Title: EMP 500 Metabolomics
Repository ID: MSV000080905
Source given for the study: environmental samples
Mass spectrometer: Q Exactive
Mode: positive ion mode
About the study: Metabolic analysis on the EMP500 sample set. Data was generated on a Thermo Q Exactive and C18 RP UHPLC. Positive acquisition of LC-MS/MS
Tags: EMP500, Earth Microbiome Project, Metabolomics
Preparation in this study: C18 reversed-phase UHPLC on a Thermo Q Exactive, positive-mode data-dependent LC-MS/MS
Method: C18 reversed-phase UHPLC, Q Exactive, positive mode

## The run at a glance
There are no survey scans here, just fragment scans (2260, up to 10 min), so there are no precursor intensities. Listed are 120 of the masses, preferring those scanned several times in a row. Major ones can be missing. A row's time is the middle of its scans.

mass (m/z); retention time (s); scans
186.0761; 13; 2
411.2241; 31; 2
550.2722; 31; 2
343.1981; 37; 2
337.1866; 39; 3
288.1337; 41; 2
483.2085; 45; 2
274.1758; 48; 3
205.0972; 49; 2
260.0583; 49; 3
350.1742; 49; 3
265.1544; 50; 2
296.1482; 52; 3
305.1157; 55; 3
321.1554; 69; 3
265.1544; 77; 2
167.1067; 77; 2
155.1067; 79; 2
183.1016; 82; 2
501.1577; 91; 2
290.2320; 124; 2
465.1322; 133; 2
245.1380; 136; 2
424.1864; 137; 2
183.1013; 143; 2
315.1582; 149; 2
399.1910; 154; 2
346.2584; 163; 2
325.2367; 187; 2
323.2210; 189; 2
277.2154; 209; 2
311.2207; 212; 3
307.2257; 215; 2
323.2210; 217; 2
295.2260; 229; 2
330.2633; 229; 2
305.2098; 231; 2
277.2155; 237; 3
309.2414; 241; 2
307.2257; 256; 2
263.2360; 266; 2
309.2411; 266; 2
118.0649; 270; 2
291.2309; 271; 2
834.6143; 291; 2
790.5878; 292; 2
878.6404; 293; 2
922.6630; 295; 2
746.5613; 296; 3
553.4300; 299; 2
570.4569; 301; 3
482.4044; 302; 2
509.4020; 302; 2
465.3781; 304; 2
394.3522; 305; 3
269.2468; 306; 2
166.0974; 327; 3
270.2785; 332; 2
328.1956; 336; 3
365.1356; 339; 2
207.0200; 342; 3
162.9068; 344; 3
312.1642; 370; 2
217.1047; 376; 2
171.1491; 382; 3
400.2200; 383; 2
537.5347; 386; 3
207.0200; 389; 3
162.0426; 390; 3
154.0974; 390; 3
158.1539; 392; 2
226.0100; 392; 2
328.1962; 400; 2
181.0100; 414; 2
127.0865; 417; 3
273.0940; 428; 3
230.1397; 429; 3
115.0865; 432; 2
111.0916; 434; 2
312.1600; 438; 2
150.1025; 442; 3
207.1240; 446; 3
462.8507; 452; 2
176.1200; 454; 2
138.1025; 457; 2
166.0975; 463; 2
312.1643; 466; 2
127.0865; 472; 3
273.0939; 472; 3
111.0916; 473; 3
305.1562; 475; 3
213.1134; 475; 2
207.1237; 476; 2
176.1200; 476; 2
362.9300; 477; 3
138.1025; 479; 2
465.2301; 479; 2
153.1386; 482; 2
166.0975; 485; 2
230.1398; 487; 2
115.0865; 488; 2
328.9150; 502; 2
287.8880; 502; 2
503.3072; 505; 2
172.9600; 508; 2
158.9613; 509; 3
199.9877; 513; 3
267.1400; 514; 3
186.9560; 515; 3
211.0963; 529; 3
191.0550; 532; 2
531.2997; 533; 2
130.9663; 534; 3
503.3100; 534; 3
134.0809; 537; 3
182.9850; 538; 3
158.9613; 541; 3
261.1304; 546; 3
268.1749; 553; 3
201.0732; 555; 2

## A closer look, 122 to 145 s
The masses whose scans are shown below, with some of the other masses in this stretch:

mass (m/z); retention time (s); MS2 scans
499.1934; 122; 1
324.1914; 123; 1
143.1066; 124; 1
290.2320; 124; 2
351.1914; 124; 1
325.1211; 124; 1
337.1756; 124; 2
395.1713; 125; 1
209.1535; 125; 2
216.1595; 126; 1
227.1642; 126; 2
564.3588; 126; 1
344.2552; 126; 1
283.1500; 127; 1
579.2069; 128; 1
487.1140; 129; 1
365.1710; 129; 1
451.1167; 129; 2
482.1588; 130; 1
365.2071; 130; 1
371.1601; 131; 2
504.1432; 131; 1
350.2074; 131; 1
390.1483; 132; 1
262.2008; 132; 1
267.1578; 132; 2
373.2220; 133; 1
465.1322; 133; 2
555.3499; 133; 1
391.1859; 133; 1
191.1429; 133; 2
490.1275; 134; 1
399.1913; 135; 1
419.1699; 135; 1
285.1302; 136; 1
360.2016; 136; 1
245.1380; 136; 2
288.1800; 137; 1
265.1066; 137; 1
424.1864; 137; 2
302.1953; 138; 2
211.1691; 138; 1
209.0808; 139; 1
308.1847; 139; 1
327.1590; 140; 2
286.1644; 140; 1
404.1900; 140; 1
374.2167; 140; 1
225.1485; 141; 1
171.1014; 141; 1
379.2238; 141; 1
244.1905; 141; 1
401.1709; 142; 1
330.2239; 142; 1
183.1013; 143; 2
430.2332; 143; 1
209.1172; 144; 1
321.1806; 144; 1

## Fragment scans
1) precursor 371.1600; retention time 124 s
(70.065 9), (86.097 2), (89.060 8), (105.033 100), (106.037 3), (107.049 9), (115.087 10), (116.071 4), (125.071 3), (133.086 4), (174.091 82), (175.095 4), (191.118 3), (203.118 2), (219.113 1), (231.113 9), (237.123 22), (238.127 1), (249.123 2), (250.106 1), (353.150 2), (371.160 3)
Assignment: Ion C20H23N2O5+, likely [M+H]+ of C20H22N2O5; structure open. Class: Carboxylic acids and derivatives.
Fragment ions: 371.160 C20H23N2O5+ precursor; 237.123 C12H17N2O3+; 231.113 C13H15N2O2+; 174.091 C11H12NO+; 116.071 C5H10NO2+; 115.087 C5H11N2O+; 107.049 C7H7O+; 105.033 C7H5O+; 70.065 C4H8N+
Possible structures for C20H22N2O5 [M+H]+ (probability): O=C(Cc1ccc(O)cc1)NC(CCCNC(=O)c1ccccc1)C(=O)O (in silico) (15%); not listed (85%)

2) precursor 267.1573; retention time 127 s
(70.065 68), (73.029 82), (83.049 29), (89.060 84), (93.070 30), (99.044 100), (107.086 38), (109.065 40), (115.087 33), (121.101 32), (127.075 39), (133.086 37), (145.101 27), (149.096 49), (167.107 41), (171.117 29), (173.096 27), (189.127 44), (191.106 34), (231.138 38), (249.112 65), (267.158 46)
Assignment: By mass alone: 145.101 C11H13+, 121.101 C9H13+, 115.087 C5H11N2O+, 107.086 C8H11+, 93.070 C7H9+, 89.060 C4H9O2+, 73.029 C3H5O2+, 70.065 C4H8N+. No formula scored well. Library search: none.

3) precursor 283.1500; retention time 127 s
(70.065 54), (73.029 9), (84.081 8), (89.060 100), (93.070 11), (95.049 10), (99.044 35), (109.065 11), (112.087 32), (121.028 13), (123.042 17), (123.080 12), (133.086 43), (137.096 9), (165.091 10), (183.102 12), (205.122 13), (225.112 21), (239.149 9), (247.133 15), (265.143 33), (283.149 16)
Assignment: By mass alone: 93.070 C7H9+, 89.060 C4H9O2+, 84.081 C5H10N+, 73.029 C3H5O2+, 70.065 C4H8N+. Candidate ion formulas, none certain: C10H23N2O7+, score 0.19. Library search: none.

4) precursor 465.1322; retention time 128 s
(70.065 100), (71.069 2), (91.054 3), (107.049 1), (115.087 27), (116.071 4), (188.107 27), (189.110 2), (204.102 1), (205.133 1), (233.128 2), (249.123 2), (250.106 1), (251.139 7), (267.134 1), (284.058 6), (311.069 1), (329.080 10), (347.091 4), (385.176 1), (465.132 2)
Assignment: By mass alone: 115.087 C5H11N2O+, 70.065 C4H8N+. Candidate ion formulas, none certain: C21H25N2O8S+, score 0.16. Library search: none.

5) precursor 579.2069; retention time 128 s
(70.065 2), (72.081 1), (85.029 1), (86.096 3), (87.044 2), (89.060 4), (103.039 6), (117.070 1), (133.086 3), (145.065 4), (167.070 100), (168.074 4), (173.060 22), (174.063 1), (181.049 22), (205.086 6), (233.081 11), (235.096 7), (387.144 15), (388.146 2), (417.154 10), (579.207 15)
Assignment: Ion formula C28H35O13+; adduct and structure open. Class: Lignan glycosides.
Fragment ions: 579.207 C28H35O13+ precursor; 417.154 C22H25O8+; 387.144 C21H23O7+; 235.096 C13H15O4+; 233.081 C13H13O4+; 205.086 C12H13O3+; 181.049 C9H9O4+; 173.060 C11H9O2+; 167.070 C9H11O3+; 103.039 C4H7O3+; 89.060 C4H9O2+
Possible structures for C28H36O14 [M+H-H2O]+ (probability): COc1cc(C2OCC3(OC4OC(CO)C(O)C(O)C4O)C(c4cc(OC)c(O)c(OC)c4)OCC23)cc(OC)c1O (15%); not listed (85%)

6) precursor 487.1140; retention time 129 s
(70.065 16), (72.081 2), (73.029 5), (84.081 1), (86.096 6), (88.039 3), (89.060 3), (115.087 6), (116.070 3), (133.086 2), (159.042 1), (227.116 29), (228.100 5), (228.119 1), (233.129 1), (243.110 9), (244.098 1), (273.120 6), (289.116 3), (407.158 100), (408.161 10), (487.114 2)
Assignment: Mass differences fit SO3 to 407.158. By mass alone: 115.087 C5H11N2O+, 86.096 C5H12N+, 70.065 C4H8N+. No formula scored well. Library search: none.

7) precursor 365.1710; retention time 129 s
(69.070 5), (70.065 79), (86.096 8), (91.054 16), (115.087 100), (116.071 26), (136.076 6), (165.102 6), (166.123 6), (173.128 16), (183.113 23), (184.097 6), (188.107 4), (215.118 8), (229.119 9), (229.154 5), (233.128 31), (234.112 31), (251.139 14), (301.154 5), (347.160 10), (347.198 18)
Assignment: Ion C18H25N2O6+, likely [M+H]+ of C18H24N2O6; structure open. Class: Carboxylic acids and derivatives.
Fragment ions: 347.160 C18H23N2O5+ (H2O lost); 301.154 C17H21N2O3+ (CH2O2 + H2O lost); 251.139 C13H19N2O3+; 234.112 C13H16NO3+; 233.128 C13H17N2O2+; 229.154 C11H21N2O3+; 229.119 C10H17N2O4+; 215.118 C13H15N2O+; 184.097 C9H14NO3+; 183.113 C9H15N2O2+; 173.128 C8H17N2O2+; 166.123 C10H16NO+; 165.102 C9H13N2O+; 136.076 C8H10NO+; 116.071 C5H10NO2+; 115.087 C5H11N2O+; 91.054 C7H7+; 86.096 C5H12N+; 70.065 C4H8N+; 69.070 C5H9+

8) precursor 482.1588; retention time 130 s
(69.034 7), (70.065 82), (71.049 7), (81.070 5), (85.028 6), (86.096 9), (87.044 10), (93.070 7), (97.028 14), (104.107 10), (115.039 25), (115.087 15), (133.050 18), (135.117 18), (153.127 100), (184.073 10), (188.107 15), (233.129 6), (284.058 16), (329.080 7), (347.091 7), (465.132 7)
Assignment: By mass alone: 135.117 C10H15+, 115.087 C5H11N2O+, 115.039 C5H7O3+, 104.107 C5H14NO+, 93.070 C7H9+, 87.044 C4H7O2+, 86.096 C5H12N+, 85.028 C4H5O2+, 81.070 C6H9+, 71.049 C4H7O+, 70.065 C4H8N+, 69.034 C4H5O+. Candidate ion formulas, none certain: C21H28N3O8S+, score 0.50. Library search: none.

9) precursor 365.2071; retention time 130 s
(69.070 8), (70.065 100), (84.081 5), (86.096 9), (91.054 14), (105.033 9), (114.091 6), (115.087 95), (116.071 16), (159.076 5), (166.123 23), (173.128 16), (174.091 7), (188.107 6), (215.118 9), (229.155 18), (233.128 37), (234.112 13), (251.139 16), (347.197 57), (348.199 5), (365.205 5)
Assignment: Best formula C19H28N2O5 as [M+H]+; not identified further.
Fragment ions: 365.205 C19H29N2O5+ precursor; 347.197 C19H27N2O4+ (H2O lost); 251.139 C13H19N2O3+; 234.112 C13H16NO3+; 233.128 C13H17N2O2+; 229.155 C11H21N2O3+; 215.118 C13H15N2O+; 188.107 C12H14NO+; 174.091 C11H12NO+; 173.128 C8H17N2O2+; 166.123 C10H16NO+; 159.076 C6H11N2O3+; 116.071 C5H10NO2+; 115.087 C5H11N2O+; 114.091 C6H12NO+; 105.033 C7H5O+; 91.054 C7H7+; 86.096 C5H12N+; 84.081 C5H10N+; 70.065 C4H8N+; 69.070 C5H9+

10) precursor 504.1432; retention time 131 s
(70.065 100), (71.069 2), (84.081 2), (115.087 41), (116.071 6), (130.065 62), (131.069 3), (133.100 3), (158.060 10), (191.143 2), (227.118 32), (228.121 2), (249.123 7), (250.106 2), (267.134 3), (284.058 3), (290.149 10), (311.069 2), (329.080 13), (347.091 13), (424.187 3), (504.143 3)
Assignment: By mass alone: 130.065 C9H8N+, 116.071 C5H10NO2+, 115.087 C5H11N2O+, 70.065 C4H8N+. No formula scored well. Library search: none.

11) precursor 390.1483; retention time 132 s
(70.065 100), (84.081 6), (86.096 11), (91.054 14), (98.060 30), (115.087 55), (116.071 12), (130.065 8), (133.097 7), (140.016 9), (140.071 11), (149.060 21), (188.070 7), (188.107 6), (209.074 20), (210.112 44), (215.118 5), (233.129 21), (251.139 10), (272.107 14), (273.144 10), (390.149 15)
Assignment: Candidate ion formulas, none certain: C19H24N3O4S+, score 0.70. Top candidate: [M+H]+ of C19H23N3O4S. If C19H24N3O4S+: assigned product ions: 272.107 C11H18N3O3S+, 251.139 C13H19N2O3+, 233.129 C13H17N2O2+, 215.118 C13H15N2O+, 210.112 C11H16NO3+, 209.074 C10H13N2OS+, 188.107 C12H14NO+, 188.070 C11H10NO2+, 149.060 C9H9O2+, 140.071 C7H10NO2+, 140.016 C6H6NOS+, 133.097 C5H13N2O2+, 130.065 C9H8N+, 116.071 C5H10NO2+, 115.087 C5H11N2O+, 98.060 C5H8NO+, 91.054 C7H7+, 86.096 C5H12N+, 84.081 C5H10N+, 70.065 C4H8N+. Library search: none.

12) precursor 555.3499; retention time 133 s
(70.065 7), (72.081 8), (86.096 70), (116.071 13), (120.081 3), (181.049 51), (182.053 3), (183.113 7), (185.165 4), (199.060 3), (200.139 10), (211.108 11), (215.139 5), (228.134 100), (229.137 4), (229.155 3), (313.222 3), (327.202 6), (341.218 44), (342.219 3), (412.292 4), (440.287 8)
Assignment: Best ion formula, uncertain: C26H47N6O7+.
Fragment ions: 440.287 C21H38N5O5+; 412.292 C20H38N5O4+; 341.218 C16H29N4O4+; 327.202 C15H27N4O4+; 228.134 C10H18N3O3+; 215.139 C10H19N2O3+; 211.108 C10H15N2O3+; 200.139 C9H18N3O2+; 183.113 C9H15N2O2+; 181.049 C9H9O4+; 116.071 C5H10NO2+; 86.096 C5H12N+; 72.081 C4H10N+; 70.065 C4H8N+
Possible structures for C26H46N6O7 [M+H]+ (probability): CCC(C)C(N)C(=O)NC(C(=O)NC(CCC(N)=O)C(=O)NC(C(=O)N1CCCC1C(=O)O)C(C)C)C(C)C (in silico) (5%); CCC(C)C(NC(=O)C(NC(=O)C(CC(N)=O)NC(=O)C(N)CC(C)C)C(C)C)C(=O)N1CCCC1C(=O)O (in silico) (4%); CCC(C)C(N)C(=O)NC(C(=O)NC(CC(N)=O)C(=O)NC(C(=O)N1CCCC1C(=O)O)C(C)CC)C(C)C (in silico) (3%); not listed (88%)

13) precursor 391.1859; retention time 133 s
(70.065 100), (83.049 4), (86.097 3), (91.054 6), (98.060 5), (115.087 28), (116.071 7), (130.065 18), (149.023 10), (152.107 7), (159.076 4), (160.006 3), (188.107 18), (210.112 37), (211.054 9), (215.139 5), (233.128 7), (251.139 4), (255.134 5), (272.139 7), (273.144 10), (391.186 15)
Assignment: Best ion formula, uncertain: C20H27N2O6+.
Fragment ions: 391.186 C20H27N2O6+ precursor; 273.144 C12H21N2O5+; 255.134 C12H19N2O4+; 233.128 C13H17N2O2+; 215.139 C10H19N2O3+; 210.112 C11H16NO3+; 188.107 C12H14NO+; 159.076 C6H11N2O3+; 152.107 C9H14NO+; 149.023 C8H5O3+; 130.065 C9H8N+; 116.071 C5H10NO2+; 115.087 C5H11N2O+; 98.060 C5H8NO+; 91.054 C7H7+; 70.065 C4H8N+

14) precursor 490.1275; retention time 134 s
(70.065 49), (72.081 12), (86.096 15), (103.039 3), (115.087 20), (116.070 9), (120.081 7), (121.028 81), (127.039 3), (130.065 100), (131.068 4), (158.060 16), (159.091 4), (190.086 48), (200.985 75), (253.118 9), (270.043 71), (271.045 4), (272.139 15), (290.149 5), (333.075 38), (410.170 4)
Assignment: By mass alone: 130.065 C9H8N+, 120.081 C8H10N+, 116.070 C5H10NO2+, 115.087 C5H11N2O+, 86.096 C5H12N+, 72.081 C4H10N+, 70.065 C4H8N+. Candidate ion formulas, none certain: C22H24N3O8S+, score 0.08. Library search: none.

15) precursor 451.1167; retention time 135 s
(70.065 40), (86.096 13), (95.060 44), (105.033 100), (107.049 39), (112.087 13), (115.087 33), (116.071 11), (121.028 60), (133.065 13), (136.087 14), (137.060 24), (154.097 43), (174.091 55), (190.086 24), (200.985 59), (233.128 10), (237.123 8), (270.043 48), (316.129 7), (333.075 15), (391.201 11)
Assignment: By mass alone: 116.071 C5H10NO2+, 115.087 C5H11N2O+, 95.060 C5H7N2+, 86.096 C5H12N+, 70.065 C4H8N+. No formula scored well. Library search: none.

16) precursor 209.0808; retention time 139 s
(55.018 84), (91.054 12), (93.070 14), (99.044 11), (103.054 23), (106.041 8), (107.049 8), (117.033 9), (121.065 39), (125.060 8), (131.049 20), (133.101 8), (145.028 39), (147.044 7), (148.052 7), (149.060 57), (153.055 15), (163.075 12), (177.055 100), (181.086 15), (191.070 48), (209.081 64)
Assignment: Tentative: Sinapaldehyde (C11H12O4, [M+H]+), COc1cc(C=CC=O)cc(OC)c1O, or a close isomer. Belongs to Phenols.
Fragment ions: 209.081 C11H13O4+ precursor; 191.070 C11H11O3+ (H2O lost); 177.055 C10H9O3+ (CH4O lost); 153.055 C8H9O3+ (C3H4O lost); 149.060 C9H9O2+ (C2H4O2 lost); 147.044 C9H7O2+ (C2H6O2 lost); 145.028 C9H5O2+; 131.049 C9H7O+ (C2H6O3 lost); 121.065 C8H9O+ (C3H4O3 lost); 117.033 C8H5O+ (C3H8O3 lost); 107.049 C7H7O+; 103.054 C8H7+; 93.070 C7H9+; 91.054 C7H7+; 55.018 C3H3O+

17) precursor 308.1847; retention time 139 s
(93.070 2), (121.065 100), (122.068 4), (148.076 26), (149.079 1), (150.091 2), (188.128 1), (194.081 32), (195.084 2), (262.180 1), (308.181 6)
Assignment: Ion C17H26NO4+, likely [M+H]+ of C17H25NO4; structure open. Class: Carboxylic acids and derivatives.
Fragment ions: 194.081 C10H12NO3+; 148.076 C9H10NO+; 121.065 C8H9O+
Possible structures for C17H25NO4 [M+H]+ (probability): CCCCCC(=O)CC(NCCc1ccc(O)cc1)C(=O)O (in silico) (17%); not listed (83%)

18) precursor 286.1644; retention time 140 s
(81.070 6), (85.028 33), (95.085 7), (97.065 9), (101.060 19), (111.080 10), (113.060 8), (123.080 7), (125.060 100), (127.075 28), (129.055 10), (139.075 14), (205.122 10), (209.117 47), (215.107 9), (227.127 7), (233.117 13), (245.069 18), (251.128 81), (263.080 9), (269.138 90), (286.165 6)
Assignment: Ion C14H24NO5+, likely [M+NH4]+ of C14H20O5; structure open.
Fragment ions: 286.165 C14H24NO5+ precursor; 269.138 C14H21O5+ (NH3 lost); 251.128 C14H19O4+ (H2O + NH3 lost); 233.117 C14H17O3+ (2 H2O + NH3 lost); 227.127 C12H19O4+ (C2H5NO lost); 215.107 C14H15O2+; 209.117 C12H17O3+ (C2H7NO2 lost); 205.122 C13H17O2+; 139.075 C8H11O2+; 129.055 C6H9O3+; 127.075 C7H11O2+; 125.060 C7H9O2+; 123.080 C8H11O+; 113.060 C6H9O2+; 111.080 C7H11O+; 101.060 C5H9O2+; 97.065 C6H9O+; 95.085 C7H11+; 85.028 C4H5O2+; 81.070 C6H9+
Possible structures for C14H20O5 [M+NH4]+ (probability): CC1(C2CCC(C3(C)CCC(=O)O3)O2)CCC(=O)O1 (47%); not listed (53%)

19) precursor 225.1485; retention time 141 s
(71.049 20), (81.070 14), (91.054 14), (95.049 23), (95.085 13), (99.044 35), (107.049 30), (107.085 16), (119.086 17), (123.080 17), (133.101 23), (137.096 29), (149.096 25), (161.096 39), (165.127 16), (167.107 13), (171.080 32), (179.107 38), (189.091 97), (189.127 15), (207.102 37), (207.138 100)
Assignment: Ion C13H21O3+, likely [M+H]+ of C13H20O3; structure open.
Fragment ions: 207.138 C13H19O2+ (H2O lost); 189.127 C13H17O+ (2 H2O lost); 179.107 C11H15O2+ (C2H6O lost); 167.107 C10H15O2+ (C3H6O lost); 165.127 C11H17O+ (C2H4O2 lost); 161.096 C11H13O+; 149.096 C10H13O+ (C3H8O2 lost); 137.096 C9H13O+ (C4H8O2 lost); 133.101 C10H13+ (C3H8O3 lost); 123.080 C8H11O+; 119.086 C9H11+; 107.085 C8H11+; 107.049 C7H7O+; 99.044 C5H7O2+; 95.085 C7H11+; 95.049 C6H7O+; 91.054 C7H7+; 81.070 C6H9+; 71.049 C4H7O+

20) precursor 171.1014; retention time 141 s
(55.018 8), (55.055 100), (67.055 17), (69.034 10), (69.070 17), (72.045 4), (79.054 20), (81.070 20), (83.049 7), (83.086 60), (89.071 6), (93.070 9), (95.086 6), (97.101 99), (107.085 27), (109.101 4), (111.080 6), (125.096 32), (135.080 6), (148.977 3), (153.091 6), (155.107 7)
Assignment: Ion formula C9H15O3+; adduct and structure open.
Fragment ions: 153.091 C9H13O2+ (H2O lost); 135.080 C9H11O+ (2 H2O lost); 125.096 C8H13O+ (CH2O2 lost); 111.080 C7H11O+ (C2H4O2 lost); 107.085 C8H11+ (CH2O2 + H2O lost); 97.101 C7H13+ (C2H2O3 lost); 95.086 C7H11+ (C2H4O3 lost); 93.070 C7H9+ (C2H6O3 lost); 83.086 C6H11+ (C3H4O3 lost); 83.049 C5H7O+ (C4H8O2 lost); 81.070 C6H9+ (C3H6O3 lost); 79.054 C6H7+ (C3H8O3 lost); 69.070 C5H9+; 69.034 C4H5O+; 67.055 C5H7+; 55.055 C4H7+; 55.018 C3H3O+

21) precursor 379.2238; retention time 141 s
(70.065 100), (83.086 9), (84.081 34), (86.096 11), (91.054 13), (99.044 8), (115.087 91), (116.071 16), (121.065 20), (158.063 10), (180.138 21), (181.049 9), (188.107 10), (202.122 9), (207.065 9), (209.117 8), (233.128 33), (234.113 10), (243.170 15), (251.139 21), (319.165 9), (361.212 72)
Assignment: By mass alone: 116.071 C5H10NO2+, 115.087 C5H11N2O+, 91.054 C7H7+, 86.096 C5H12N+, 84.081 C5H10N+, 83.086 C6H11+, 70.065 C4H8N+. Candidate ion formulas, none certain: C20H31N2O5+, score 0.43. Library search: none.

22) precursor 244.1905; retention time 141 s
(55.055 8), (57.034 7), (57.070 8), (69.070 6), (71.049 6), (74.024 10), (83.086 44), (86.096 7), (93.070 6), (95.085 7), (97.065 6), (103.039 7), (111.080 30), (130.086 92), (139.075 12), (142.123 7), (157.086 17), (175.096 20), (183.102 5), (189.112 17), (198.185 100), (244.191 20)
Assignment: Ion C13H26NO3+, likely [M+H]+ of C13H25NO3; structure open.
Fragment ions: 244.191 C13H26NO3+ precursor; 198.185 C12H24NO+ (CH2O2 lost); 157.086 C8H13O3+ (C5H13N lost); 142.123 C8H16NO+; 130.086 C6H12NO2+; 111.080 C7H11O+; 103.039 C4H7O3+; 97.065 C6H9O+; 95.085 C7H11+; 93.070 C7H9+; 86.096 C5H12N+; 83.086 C6H11+; 74.024 C2H4NO2+; 71.049 C4H7O+; 69.070 C5H9+; 57.070 C4H9+; 57.034 C3H5O+; 55.055 C4H7+

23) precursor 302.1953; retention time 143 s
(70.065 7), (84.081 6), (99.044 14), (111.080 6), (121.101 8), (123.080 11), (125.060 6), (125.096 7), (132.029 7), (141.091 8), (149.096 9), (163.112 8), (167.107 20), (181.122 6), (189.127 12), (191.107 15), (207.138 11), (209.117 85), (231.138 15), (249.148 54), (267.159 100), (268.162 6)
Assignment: Ion C15H28NO5+, likely [M+NH4]+ of C15H24O5; structure open.
Fragment ions: 267.159 C15H23O4+ (H2O + NH3 lost); 249.148 C15H21O3+ (2 H2O + NH3 lost); 231.138 C15H19O2+; 209.117 C12H17O3+; 207.138 C13H19O2+; 191.107 C12H15O2+; 189.127 C13H17O+; 181.122 C11H17O2+; 167.107 C10H15O2+; 163.112 C11H15O+; 149.096 C10H13O+; 141.091 C8H13O2+; 125.096 C8H13O+; 125.060 C7H9O2+; 123.080 C8H11O+; 121.101 C9H13+; 111.080 C7H11O+; 99.044 C5H7O2+

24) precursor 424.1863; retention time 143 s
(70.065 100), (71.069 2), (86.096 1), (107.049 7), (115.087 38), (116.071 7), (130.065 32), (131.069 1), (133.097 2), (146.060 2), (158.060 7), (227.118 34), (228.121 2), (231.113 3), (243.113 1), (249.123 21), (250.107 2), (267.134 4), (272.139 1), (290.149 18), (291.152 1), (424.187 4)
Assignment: Candidate ion formulas, none certain: C23H26N3O5+, score 0.54. Top candidate: [M+H]+ of C23H25N3O5. If C23H26N3O5+: assigned product ions: 290.149 C15H20N3O3+, 249.123 C13H17N2O3+, 227.118 C14H15N2O+, 158.060 C10H8NO+, 130.065 C9H8N+, 116.071 C5H10NO2+, 115.087 C5H11N2O+, 107.049 C7H7O+, 70.065 C4H8N+. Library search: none.

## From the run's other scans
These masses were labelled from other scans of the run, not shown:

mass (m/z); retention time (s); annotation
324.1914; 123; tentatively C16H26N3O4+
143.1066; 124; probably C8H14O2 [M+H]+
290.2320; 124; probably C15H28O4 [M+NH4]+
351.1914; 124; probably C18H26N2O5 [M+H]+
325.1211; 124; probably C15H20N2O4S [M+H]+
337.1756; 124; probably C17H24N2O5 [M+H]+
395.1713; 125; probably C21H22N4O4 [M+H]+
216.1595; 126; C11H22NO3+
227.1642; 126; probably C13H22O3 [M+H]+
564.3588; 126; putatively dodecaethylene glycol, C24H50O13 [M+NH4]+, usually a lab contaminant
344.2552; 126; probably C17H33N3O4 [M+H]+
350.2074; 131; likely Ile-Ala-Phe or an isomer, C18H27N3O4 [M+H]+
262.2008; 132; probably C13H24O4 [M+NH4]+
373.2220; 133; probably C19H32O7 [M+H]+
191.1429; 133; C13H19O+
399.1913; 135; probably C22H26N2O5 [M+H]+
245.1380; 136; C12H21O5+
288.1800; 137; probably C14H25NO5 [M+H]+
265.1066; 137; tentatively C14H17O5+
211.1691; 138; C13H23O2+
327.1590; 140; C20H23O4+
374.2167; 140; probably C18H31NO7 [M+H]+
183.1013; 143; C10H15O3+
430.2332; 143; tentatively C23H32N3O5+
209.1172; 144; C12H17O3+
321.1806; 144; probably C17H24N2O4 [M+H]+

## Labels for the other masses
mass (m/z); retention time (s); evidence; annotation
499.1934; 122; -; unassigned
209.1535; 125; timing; probably [M+H-H2O]+ of the molecule that gives 227.1642 (C13H22O3)
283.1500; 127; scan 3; unassigned
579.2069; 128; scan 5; C28H35O13+
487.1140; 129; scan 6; unassigned
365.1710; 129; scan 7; probably C18H24N2O6 [M+H]+
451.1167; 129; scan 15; unassigned
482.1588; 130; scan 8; unassigned
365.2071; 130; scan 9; probably C19H28N2O5 [M+H]+
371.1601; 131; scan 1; probably C20H22N2O5 [M+H]+
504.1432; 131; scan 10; unassigned
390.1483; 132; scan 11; unassigned
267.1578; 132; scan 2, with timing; probably [M+Na]+ of the molecule that gives 262.2008 (C13H24O4)
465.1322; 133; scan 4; unassigned
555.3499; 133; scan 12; tentatively C26H47N6O7+
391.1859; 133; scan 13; tentatively C20H27N2O6+
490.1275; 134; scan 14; unassigned
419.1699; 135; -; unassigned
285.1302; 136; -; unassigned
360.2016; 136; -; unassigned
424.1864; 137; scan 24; unassigned
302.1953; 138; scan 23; probably C15H24O5 [M+NH4]+
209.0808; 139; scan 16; tentatively Sinapaldehyde or an isomer, C11H12O4 [M+H]+
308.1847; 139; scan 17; probably C17H25NO4 [M+H]+
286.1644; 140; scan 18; probably C14H20O5 [M+NH4]+
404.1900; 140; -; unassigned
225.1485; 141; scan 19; probably C13H20O3 [M+H]+
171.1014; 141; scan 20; C9H15O3+
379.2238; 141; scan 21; unassigned
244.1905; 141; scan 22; probably C13H25NO3 [M+H]+
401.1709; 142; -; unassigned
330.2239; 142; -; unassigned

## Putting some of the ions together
- At 126 s, 2 masses probably come from one molecule, C13H22O3: 227.1642 [M+H]+ and 209.1535 [M+H-H2O]+.
- At 132 s, 2 masses probably come from one molecule, C13H24O4: 262.2008 [M+NH4]+ and 267.1578 [M+Na]+.